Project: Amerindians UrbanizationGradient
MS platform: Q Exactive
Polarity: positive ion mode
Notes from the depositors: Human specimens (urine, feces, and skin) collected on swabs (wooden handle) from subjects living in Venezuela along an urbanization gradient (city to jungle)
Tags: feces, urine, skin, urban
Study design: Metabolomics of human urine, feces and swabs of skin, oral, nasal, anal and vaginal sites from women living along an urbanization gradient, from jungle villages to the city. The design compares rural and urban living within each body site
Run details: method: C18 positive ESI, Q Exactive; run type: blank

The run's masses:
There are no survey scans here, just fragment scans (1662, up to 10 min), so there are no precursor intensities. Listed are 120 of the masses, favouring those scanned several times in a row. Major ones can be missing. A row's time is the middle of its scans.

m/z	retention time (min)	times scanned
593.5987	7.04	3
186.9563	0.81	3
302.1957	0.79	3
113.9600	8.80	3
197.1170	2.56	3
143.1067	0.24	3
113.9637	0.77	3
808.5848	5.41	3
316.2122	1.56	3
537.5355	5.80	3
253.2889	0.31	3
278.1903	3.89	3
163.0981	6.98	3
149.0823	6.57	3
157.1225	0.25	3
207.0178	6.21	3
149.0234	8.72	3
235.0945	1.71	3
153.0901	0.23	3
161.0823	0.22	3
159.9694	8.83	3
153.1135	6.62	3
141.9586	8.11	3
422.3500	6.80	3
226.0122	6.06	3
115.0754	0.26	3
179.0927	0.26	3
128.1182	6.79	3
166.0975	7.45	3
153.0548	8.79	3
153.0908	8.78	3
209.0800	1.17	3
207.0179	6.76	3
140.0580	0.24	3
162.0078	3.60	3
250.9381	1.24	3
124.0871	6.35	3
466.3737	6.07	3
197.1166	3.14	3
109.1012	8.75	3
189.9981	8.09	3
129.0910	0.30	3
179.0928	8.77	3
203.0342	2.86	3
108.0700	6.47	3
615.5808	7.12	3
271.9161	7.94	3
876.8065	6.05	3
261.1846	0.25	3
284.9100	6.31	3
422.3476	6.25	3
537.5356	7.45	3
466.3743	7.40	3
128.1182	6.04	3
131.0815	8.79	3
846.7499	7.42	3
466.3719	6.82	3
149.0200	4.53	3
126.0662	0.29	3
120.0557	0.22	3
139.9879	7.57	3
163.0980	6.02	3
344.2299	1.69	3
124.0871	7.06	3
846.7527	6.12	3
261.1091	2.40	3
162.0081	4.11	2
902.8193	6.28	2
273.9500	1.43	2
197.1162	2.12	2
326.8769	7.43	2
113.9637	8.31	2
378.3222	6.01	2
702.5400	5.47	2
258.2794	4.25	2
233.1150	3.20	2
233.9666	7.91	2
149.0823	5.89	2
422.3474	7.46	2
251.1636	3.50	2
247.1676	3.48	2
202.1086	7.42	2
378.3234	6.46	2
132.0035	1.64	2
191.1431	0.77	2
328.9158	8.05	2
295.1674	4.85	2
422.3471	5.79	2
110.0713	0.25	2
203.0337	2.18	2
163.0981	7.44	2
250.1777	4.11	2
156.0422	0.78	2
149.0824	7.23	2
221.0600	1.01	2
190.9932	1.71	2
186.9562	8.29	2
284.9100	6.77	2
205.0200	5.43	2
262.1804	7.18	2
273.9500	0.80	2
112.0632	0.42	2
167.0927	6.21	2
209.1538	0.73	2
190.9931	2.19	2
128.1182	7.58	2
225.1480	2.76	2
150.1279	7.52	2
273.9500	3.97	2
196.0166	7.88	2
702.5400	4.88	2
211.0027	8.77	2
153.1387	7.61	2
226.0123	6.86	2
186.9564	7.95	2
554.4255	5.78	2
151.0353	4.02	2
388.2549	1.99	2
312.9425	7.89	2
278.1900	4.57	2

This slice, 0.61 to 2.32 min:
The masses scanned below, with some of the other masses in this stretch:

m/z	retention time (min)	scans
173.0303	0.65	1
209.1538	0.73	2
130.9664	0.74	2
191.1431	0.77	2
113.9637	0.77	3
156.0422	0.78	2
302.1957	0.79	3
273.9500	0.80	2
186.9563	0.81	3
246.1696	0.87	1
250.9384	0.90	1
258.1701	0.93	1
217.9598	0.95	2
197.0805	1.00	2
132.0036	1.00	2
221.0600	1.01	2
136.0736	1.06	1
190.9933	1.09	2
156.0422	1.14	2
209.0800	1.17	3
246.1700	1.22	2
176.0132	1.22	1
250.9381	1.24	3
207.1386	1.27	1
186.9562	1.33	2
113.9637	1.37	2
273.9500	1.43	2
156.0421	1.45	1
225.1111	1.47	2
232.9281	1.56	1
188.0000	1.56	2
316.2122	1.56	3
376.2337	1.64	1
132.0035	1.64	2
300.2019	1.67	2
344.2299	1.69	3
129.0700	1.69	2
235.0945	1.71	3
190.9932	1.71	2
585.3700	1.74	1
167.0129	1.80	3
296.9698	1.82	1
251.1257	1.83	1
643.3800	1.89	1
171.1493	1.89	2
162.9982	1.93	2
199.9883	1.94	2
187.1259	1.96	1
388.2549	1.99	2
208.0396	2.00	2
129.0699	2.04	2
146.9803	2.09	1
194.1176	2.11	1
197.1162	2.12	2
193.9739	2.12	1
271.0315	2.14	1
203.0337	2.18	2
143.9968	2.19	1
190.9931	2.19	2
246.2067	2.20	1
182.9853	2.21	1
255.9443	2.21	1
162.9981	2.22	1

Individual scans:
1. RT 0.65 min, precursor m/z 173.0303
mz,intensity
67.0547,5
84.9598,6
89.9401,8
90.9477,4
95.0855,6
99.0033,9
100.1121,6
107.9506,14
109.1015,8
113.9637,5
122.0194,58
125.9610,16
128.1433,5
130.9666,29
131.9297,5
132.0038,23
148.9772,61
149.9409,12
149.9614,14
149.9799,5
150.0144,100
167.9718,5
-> Likely inorganic or metal-containing ion.

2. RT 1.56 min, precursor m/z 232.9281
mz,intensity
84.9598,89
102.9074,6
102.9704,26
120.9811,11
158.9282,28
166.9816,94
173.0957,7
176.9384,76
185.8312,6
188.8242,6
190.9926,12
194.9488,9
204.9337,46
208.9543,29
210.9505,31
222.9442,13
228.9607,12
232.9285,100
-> Likely inorganic or metal-containing ion.

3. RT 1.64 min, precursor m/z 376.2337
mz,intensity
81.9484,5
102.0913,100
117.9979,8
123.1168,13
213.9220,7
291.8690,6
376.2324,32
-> By mass alone: 123.1168 C9H15+. Ranked ion formulas (unconfirmed): C18H34NO7+ 0.23. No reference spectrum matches.

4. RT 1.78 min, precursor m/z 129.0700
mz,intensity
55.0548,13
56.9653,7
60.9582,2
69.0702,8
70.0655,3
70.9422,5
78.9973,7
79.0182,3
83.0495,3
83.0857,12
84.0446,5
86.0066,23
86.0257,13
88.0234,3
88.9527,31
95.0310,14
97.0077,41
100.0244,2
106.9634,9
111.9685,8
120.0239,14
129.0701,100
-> Tentative composition C10H9+. Some main peaks are unassigned, so the spectrum may be mixed.

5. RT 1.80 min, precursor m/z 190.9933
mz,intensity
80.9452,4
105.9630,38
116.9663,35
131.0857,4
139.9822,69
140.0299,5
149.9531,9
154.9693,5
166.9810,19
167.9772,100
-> Likely inorganic or metal-containing ion.

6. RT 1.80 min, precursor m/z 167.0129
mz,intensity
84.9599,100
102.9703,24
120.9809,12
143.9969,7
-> Likely inorganic or metal-containing ion.

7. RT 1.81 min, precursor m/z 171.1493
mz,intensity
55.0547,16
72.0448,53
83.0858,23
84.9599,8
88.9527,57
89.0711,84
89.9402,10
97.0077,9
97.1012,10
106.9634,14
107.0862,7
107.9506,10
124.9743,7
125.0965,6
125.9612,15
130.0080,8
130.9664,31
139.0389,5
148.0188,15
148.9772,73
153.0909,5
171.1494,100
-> Composition C9H19N2O+; not identified further.

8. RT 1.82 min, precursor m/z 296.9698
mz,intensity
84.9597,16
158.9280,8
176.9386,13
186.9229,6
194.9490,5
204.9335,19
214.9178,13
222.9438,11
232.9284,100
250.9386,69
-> Likely inorganic or metal-containing ion.

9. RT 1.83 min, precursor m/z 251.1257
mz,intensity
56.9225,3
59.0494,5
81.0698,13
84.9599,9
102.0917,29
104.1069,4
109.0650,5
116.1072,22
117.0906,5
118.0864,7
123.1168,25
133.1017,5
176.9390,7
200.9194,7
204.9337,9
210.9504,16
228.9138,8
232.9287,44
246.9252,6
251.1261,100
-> Tentative composition C12H20NaO4+. This ion alone may not settle the call.

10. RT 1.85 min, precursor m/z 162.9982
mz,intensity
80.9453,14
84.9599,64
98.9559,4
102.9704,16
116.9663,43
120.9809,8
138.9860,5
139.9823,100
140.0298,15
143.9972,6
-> Likely inorganic or metal-containing ion. This scan alone may not settle the call.

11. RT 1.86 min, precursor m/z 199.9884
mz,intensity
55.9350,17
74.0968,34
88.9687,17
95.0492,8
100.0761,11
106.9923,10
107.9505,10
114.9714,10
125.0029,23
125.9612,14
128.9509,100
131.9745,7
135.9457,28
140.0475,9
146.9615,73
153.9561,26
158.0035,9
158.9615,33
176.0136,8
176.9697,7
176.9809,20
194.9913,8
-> Likely inorganic or metal-containing ion.

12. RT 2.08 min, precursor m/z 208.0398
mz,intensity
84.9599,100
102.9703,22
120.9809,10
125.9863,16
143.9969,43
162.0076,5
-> Likely calcium adduct ion: CaC7H10N3O2+.

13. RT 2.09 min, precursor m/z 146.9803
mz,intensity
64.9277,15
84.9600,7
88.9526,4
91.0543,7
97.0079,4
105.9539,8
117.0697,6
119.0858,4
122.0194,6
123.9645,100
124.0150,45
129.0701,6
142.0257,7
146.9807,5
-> No confident formula. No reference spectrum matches.

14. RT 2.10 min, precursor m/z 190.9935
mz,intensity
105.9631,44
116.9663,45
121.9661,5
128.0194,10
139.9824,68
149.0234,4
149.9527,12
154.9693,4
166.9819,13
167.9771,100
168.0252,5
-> Likely inorganic or metal-containing ion.

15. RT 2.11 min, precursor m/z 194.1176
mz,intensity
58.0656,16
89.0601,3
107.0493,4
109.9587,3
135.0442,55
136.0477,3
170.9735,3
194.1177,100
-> [M]+ of C11H16NO2; best candidate, uncertain: (4-carboxyphenyl)methyl-trimethylazanium, C[N+](C)(C)Cc1ccc(C(=O)O)cc1.
Annotated peaks:
- 58.0656: C3H8N+
- 107.0493: C7H7O+
- 135.0442: C8H7O2+
- 194.1177: C11H16NO2+ precursor
Chance of each structure for C11H16NO2 [M]+:
- 0.56 (4-carboxyphenyl)methyl-trimethylazanium, C[N+](C)(C)Cc1ccc(C(=O)O)cc1
- 0.06 (3-carboxyphenyl)methyl-trimethylazanium, C[N+](C)(C)Cc1cccc(C(=O)O)c1
- 0.38 none of these

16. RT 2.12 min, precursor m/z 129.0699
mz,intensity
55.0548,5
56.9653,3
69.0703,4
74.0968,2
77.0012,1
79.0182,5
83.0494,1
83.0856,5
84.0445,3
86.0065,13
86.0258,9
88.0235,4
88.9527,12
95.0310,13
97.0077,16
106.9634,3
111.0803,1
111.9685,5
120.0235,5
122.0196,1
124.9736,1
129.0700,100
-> Tentative composition C10H9+.

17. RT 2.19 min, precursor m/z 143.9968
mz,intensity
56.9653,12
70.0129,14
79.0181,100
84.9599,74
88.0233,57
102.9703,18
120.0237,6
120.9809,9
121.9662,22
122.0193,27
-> Likely inorganic or metal-containing ion. This scan alone may not settle the call.

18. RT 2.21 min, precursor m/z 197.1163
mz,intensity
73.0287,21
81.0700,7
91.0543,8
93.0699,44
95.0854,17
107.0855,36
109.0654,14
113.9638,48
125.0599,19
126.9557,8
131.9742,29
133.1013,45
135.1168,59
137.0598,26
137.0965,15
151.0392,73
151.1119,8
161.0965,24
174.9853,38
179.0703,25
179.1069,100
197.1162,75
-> Tentative composition C11H17O3+.
Annotated peaks:
- 73.0287: C3H5O2+
- 81.0700: C6H9+
- 91.0543: C7H7+
- 93.0699: C7H9+
- 95.0854: C7H11+
- 107.0855: C8H11+
- 109.0654: C7H9O+
- 125.0599: C7H9O2+
- 133.1013: C10H13+
- 135.1168: C10H15+
- 137.0598: C8H9O2+
- 137.0965: C9H13O+
- 151.1119: C10H15O+
- 161.0965: C11H13O+
- 179.1069: C11H15O2+
- 197.1162: C11H17O3+ precursor
Chance of each structure for C11H16O3 [M+H]+:
- 0.11 Loliolide, CC1(C)CC(O)CC2(C)OC(=O)C=C12
- 0.89 none of these

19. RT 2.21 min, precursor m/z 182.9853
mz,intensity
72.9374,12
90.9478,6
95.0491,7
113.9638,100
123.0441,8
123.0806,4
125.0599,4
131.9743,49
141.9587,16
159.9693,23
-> Likely inorganic or metal-containing ion.

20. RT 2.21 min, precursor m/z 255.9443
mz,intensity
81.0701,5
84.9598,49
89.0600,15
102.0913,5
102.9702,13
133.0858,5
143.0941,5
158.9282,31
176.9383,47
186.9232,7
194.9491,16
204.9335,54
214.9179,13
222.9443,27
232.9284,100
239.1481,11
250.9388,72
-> Likely inorganic or metal-containing ion.

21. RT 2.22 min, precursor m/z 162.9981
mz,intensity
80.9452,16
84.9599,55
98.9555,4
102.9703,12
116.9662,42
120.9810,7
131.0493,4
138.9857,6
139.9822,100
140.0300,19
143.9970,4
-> Likely inorganic or metal-containing ion. This scan alone may not settle the call.

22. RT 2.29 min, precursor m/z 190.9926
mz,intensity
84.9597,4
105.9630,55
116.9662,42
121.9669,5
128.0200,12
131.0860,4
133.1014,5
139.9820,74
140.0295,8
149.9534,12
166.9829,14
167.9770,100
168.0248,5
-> Likely inorganic or metal-containing ion.

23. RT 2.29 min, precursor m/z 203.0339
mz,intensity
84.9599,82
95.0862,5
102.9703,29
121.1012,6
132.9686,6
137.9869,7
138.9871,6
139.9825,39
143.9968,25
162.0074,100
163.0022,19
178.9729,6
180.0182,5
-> Likely calcium adduct ion: CaC5H11N2O4+.

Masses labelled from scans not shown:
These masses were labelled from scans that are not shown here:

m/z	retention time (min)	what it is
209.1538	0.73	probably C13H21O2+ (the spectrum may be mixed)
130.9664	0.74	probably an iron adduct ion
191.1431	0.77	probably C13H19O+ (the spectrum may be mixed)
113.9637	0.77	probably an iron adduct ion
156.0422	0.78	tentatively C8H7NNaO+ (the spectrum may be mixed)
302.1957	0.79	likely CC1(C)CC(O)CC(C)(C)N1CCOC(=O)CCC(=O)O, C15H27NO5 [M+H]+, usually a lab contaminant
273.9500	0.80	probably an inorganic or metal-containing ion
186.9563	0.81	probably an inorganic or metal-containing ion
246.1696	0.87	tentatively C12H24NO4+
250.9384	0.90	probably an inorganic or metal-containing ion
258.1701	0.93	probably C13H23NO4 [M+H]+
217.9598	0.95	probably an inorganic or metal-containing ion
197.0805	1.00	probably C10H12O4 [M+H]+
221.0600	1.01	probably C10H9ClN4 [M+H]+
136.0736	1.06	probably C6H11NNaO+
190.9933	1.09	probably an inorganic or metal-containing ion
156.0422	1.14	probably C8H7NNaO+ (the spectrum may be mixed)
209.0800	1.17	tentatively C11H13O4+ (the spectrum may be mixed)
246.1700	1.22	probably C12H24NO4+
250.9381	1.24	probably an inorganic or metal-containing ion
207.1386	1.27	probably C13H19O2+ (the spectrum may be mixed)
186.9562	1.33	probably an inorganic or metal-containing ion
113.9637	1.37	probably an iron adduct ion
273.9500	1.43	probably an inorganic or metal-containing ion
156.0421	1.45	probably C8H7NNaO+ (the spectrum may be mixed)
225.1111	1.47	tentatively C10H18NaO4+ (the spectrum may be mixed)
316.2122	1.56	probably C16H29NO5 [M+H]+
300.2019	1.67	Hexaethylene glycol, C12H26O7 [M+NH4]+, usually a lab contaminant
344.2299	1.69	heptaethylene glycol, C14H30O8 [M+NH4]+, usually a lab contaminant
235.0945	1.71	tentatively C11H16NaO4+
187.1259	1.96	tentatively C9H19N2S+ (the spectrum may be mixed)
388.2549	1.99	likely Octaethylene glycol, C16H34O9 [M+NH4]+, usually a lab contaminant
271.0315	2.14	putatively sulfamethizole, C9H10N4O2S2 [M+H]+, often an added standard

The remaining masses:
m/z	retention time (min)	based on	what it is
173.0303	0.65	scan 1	probably an inorganic or metal-containing ion
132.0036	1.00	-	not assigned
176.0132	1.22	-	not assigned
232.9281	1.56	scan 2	probably an inorganic or metal-containing ion
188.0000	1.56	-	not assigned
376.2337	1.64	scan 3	not assigned
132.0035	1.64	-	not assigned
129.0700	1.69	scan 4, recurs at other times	tentatively C10H9+ (the spectrum may be mixed) (perhaps background, or a peak's tail)
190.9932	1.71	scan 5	probably an inorganic or metal-containing ion
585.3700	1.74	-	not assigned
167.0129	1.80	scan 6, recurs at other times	probably an inorganic or metal-containing ion (perhaps background, or a peak's tail)
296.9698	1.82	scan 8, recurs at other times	probably an inorganic or metal-containing ion (perhaps background, or a peak's tail)
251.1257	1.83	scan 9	tentatively C12H20NaO4+
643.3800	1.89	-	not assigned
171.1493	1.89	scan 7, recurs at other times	probably C9H19N2O+ (perhaps background, or a peak's tail)
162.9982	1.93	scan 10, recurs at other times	probably an inorganic or metal-containing ion (perhaps background, or a peak's tail)
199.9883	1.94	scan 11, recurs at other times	probably an inorganic or metal-containing ion (perhaps background, or a peak's tail)
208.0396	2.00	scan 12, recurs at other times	probably a calcium adduct ion (perhaps background, or a peak's tail)
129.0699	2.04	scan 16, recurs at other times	tentatively C10H9+ (perhaps background, or a peak's tail)
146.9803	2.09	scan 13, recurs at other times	not assigned (perhaps background, or a peak's tail)
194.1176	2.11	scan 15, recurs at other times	tentatively (4-carboxyphenyl)methyl-trimethylazanium, C11H16NO2 [M]+, usually a lab contaminant (perhaps background, or a peak's tail)
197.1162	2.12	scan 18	tentatively C11H17O3+
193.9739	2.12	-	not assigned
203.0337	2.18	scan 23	probably a calcium adduct ion
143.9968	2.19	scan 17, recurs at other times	probably an inorganic or metal-containing ion (perhaps background, or a peak's tail)
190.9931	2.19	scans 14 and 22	probably an inorganic or metal-containing ion
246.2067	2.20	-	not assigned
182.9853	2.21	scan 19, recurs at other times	probably an inorganic or metal-containing ion (perhaps background, or a peak's tail)
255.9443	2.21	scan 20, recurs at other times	probably an inorganic or metal-containing ion (perhaps background, or a peak's tail)
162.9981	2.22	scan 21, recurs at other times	probably an inorganic or metal-containing ion (perhaps background, or a peak's tail)